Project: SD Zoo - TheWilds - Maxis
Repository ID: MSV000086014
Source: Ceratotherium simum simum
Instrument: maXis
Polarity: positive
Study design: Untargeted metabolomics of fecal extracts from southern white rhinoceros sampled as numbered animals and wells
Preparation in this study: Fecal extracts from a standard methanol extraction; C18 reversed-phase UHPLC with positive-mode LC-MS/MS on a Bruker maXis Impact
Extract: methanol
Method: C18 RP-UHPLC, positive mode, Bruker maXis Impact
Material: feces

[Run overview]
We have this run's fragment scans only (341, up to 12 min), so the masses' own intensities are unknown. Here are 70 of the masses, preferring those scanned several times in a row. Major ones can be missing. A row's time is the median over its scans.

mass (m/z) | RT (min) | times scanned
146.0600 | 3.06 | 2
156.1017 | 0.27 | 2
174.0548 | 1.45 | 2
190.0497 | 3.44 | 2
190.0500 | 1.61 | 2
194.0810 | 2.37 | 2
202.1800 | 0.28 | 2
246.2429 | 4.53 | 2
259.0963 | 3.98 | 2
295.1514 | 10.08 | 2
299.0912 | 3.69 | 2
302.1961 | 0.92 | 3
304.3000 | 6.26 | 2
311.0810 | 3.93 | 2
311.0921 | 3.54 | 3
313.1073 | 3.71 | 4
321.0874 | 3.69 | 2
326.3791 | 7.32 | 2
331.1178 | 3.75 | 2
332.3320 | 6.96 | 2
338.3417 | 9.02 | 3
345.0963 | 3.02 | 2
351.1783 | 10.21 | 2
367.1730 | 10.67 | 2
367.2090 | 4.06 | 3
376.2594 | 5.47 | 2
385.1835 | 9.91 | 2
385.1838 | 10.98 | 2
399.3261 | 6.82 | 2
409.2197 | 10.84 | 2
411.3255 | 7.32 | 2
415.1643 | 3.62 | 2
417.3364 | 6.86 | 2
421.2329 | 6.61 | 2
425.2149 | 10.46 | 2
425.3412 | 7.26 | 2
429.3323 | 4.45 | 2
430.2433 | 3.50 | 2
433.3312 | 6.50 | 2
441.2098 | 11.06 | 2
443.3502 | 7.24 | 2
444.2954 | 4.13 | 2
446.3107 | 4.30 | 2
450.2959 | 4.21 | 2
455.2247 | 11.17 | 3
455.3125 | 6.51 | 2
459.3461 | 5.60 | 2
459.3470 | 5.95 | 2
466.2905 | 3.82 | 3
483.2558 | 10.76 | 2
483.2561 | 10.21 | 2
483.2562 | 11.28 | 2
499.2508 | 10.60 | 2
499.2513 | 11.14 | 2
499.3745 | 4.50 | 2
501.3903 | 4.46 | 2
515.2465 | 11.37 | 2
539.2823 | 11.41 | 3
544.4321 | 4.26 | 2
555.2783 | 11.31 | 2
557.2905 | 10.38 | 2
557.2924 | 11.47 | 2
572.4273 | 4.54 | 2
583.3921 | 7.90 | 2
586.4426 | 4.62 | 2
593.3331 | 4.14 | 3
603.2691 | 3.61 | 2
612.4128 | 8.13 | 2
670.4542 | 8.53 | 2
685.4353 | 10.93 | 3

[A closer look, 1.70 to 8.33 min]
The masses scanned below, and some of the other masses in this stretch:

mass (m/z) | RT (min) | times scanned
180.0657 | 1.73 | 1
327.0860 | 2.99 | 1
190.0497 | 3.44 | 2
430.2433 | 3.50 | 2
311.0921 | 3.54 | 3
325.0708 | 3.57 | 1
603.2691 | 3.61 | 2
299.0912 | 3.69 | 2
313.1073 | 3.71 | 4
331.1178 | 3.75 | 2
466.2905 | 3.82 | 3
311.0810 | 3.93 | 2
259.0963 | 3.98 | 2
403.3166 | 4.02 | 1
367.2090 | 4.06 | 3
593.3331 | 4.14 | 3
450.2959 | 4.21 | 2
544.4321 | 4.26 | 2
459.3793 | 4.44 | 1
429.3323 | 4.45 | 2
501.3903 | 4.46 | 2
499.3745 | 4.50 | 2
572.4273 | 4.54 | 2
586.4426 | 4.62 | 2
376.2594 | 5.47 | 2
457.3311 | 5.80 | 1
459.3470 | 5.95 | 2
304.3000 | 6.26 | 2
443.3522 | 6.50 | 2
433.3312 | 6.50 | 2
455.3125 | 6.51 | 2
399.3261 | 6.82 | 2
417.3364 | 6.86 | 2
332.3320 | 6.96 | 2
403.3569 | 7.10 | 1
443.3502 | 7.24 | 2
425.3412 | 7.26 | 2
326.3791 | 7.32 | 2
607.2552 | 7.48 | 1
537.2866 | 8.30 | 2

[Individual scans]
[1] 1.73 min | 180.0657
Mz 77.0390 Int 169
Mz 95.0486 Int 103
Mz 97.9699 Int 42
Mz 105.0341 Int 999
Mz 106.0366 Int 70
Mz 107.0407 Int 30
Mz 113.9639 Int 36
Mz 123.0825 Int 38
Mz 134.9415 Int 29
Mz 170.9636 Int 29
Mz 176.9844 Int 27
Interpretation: Peaks explained: 105.0341 C7H5O+, 95.0486 C6H7O+, 77.0390 C6H5+. The ion is C9H10NO3+.

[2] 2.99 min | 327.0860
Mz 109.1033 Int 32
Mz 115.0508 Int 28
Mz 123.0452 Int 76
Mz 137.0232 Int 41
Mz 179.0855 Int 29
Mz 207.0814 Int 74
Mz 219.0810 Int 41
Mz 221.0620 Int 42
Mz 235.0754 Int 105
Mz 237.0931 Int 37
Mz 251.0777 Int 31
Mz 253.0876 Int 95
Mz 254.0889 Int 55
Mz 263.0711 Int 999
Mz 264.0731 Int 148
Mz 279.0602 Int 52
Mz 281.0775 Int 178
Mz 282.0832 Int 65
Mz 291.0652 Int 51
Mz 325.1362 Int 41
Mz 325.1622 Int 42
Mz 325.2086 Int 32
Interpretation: The ion is C18H15O6+. Another ion of the same compound would help confirm this.

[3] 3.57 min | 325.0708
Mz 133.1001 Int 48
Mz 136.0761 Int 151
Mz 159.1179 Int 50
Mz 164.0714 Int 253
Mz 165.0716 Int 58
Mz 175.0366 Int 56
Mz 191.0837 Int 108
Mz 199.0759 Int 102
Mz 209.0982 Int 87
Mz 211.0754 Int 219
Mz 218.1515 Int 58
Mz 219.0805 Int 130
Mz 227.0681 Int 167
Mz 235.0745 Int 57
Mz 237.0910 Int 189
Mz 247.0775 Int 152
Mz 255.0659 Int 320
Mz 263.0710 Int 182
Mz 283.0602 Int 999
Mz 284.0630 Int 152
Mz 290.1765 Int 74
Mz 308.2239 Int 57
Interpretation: The ion is C18H13O6+. Another ion of the same compound would help confirm this.

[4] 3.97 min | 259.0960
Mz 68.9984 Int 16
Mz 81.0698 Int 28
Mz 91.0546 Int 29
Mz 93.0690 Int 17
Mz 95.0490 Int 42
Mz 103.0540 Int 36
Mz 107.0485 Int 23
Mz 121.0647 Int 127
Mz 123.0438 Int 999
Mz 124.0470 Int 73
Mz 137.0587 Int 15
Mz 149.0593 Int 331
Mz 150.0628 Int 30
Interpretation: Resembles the [M+H]+ spectrum of Equol (Oc1ccc(C2COc3cc(O)ccc3C2)cc1, m/z 243.1016); the precursor differs by +O. Likely C15H14O4, observed as [M+H]+. Probably an extra oxygen (hydroxylated or oxidized form); the site is not known. Treat the relationship as a lead only.

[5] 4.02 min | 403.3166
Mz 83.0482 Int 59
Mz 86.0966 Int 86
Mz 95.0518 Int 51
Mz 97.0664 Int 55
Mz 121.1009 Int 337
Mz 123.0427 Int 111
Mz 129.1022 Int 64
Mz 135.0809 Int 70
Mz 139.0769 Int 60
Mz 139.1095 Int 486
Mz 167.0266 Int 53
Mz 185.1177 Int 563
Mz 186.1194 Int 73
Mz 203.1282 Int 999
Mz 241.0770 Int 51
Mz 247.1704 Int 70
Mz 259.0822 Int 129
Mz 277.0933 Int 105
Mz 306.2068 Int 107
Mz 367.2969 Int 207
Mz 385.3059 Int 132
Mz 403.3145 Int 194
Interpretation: Precursor loses H2O to 385.3059. Tentative composition C21H43N2O5+.

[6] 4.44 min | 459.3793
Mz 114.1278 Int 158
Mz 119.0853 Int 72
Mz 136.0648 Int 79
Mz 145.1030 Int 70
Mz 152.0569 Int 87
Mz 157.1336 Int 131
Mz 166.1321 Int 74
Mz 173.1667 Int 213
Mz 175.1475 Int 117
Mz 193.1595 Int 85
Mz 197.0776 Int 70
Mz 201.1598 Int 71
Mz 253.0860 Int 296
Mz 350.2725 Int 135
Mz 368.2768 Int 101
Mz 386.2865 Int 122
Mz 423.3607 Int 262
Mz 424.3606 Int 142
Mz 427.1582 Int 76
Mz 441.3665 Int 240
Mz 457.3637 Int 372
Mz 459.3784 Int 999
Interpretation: Low-mass fragments fit 157.1336 C8H17N2O+, 119.0853 C9H11+, 114.1278 C7H16N+. No formula scored well. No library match.

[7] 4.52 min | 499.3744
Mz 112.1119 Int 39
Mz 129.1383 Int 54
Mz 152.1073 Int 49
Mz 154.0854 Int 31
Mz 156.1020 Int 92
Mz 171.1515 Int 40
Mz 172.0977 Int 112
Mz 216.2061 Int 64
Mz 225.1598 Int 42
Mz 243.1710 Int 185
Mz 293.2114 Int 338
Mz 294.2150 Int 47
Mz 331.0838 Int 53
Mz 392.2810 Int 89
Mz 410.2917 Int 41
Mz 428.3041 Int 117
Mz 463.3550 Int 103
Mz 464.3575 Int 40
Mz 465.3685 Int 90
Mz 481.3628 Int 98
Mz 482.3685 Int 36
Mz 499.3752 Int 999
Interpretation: Tentative composition C27H51N2O6+.

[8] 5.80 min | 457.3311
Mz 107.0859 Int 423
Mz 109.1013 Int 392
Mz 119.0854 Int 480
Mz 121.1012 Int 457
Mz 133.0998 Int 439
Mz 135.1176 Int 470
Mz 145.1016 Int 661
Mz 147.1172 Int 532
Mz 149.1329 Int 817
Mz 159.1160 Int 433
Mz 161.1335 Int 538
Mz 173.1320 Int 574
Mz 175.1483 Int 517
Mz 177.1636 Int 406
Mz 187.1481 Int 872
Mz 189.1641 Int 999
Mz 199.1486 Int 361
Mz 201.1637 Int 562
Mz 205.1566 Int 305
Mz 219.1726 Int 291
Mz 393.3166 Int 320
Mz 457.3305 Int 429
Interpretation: Fragments: 189.1641 C14H21+, 187.1481 C14H19+, 149.1329 C11H17+, 145.1016 C11H13+. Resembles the [M+H]+ spectrum of Maslinic acid (CC1(C)CCC2(C(=O)O)CCC3(C)C(=CCC4C5(C)CC(O)C(O)C(C)(C)C5CCC43C)C2C1, m/z 473.3625); the precursor differs by -CH4. That gives C29H44O4 ([M+H]+). The link is tentative.

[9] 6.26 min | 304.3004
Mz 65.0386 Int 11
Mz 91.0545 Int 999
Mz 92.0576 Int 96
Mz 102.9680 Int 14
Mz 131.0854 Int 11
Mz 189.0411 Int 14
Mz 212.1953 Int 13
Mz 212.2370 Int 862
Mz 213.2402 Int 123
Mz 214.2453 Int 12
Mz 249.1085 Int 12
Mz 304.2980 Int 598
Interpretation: Low-mass fragments fit 91.0545 C7H7+. Possible markers: 91.0545 (benzyl or tropylium). Tentative formulas, best first: C21H38N+, score 0.78. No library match.

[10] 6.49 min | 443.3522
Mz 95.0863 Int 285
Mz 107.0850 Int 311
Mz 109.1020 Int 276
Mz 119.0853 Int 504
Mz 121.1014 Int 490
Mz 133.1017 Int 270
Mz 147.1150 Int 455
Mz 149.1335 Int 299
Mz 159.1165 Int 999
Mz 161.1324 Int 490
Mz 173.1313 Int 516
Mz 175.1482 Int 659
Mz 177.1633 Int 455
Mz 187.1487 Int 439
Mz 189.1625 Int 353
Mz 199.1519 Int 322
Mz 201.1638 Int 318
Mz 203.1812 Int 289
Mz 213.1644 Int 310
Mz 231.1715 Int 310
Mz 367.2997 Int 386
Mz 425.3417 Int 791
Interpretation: Level 3: related to the [M+H]+ ion of Soyaspongenol C, CC1(C)C=CC2(C)CCC3(C)C(=CCC4C5(C)CCC(O)C(C)(CO)C5CCC43C)C2C1, with +O -CH2 (+1.9793 Da). Ion C29H47O3+, neutral C29H46O3. The formula is firmer than the structure.

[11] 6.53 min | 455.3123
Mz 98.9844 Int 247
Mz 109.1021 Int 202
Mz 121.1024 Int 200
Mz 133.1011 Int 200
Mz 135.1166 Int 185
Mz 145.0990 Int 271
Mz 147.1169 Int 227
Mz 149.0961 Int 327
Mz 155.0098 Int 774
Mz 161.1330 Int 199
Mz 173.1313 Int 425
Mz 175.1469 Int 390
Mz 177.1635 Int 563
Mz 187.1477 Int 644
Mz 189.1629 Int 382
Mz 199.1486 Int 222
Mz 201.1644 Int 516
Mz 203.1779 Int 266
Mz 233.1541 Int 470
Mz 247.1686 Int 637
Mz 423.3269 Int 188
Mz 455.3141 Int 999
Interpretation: The ion is C27H44NaO4+. Another ion of the same compound would help confirm this.

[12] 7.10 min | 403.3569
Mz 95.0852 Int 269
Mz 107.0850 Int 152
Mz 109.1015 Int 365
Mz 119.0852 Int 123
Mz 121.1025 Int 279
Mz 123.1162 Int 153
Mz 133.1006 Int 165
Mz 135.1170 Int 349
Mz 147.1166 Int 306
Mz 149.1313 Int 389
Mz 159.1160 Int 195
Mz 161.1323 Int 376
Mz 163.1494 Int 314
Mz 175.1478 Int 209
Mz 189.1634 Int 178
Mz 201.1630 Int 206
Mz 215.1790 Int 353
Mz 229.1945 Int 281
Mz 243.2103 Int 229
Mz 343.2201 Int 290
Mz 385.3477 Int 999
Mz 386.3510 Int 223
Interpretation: The ion is C27H47O2+.
Possible structures (probability): CC(CO)CCCC(C)C1CCC2C3CCC4CC(O)CCC4(C)C3CC(O)C12C as [M+H-H2O]+ (in silico) (0.06) | 26-hydroxycholesterol, CC(CO)CCCC(C)C1CCC2C3CC=C4CC(O)CCC4(C)C3CCC12C as [M+H]+ (0.04) | CC(CO)CCCC(C)C1CCC2C3CC(O)C4CC(O)CCC4(C)C3CCC12C as [M+H-H2O]+ (0.04) | none of these (0.86)

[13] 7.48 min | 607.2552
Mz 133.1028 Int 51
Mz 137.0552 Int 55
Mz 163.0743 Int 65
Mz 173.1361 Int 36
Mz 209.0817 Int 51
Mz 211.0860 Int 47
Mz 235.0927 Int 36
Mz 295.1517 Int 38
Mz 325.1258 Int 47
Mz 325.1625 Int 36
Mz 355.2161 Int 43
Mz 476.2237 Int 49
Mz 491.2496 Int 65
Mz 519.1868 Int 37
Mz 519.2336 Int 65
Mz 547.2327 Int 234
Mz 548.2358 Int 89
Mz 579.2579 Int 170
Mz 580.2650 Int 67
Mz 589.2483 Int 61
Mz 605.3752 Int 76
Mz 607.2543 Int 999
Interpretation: Tentative composition C35H35N4O6+.

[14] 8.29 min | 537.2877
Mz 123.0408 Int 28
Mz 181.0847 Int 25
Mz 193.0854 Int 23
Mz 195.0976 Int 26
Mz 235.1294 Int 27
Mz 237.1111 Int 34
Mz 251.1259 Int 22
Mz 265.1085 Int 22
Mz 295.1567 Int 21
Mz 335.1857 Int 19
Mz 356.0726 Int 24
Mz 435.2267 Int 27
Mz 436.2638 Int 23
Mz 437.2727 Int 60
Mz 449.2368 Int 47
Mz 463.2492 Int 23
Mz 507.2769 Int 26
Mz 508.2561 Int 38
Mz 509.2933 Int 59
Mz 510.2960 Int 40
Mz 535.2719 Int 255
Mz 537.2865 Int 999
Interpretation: Precursor loses CO to 509.2933, CH2O to 507.2769. No formula scored well. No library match.

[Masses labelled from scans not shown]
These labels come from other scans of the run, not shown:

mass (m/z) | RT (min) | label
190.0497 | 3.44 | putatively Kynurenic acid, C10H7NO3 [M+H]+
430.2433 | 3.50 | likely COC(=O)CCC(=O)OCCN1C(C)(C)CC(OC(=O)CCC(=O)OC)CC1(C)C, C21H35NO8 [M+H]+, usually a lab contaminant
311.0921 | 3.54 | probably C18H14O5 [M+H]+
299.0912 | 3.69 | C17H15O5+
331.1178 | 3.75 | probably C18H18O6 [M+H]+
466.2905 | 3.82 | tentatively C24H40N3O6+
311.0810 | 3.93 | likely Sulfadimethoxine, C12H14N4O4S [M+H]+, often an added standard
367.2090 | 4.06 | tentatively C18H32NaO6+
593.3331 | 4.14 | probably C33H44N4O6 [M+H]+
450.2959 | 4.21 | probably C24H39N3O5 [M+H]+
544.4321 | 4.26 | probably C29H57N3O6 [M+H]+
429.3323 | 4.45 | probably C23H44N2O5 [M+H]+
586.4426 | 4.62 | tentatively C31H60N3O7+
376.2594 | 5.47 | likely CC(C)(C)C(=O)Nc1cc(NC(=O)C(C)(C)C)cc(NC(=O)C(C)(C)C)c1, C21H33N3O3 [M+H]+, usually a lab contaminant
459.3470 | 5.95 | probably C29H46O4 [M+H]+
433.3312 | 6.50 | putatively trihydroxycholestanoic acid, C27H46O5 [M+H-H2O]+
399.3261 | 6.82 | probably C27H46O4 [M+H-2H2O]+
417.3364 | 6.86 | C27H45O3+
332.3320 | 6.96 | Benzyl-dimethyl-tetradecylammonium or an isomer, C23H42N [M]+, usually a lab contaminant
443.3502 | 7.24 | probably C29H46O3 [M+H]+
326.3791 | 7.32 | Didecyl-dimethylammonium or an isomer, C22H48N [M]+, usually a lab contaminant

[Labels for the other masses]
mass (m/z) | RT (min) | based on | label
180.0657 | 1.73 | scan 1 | C9H10NO3+
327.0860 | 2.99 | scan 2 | probably C18H15O6+
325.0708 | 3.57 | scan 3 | probably C18H13O6+
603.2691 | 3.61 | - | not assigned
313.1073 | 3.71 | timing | probably [M+H-H2O]+ of the molecule that gives 331.1178 (C18H18O6)
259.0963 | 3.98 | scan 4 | probably C15H14O4 [M+H]+
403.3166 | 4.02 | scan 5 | tentatively C21H43N2O5+
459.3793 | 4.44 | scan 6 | not assigned
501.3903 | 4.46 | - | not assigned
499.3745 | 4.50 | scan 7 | tentatively C27H51N2O6+
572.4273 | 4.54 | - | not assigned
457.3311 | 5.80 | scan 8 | probably C29H44O4 [M+H]+
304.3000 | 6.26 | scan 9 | not assigned
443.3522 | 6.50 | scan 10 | probably C29H46O3 [M+H]+
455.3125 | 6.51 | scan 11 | probably C27H44NaO4+
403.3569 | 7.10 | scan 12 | C27H47O2+
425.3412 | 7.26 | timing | probably [M+H-H2O]+ of the molecule that gives 443.3502 (C29H46O3)
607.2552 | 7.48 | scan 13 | tentatively C35H35N4O6+
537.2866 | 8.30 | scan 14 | not assigned

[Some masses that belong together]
- At 3.75 min, 2 masses probably come from one molecule, C18H18O6: 331.1178 [M+H]+ and 313.1073 [M+H-H2O]+.
- At 7.24 min, 2 masses probably come from one molecule, C29H46O3: 443.3502 [M+H]+ and 425.3412 [M+H-H2O]+.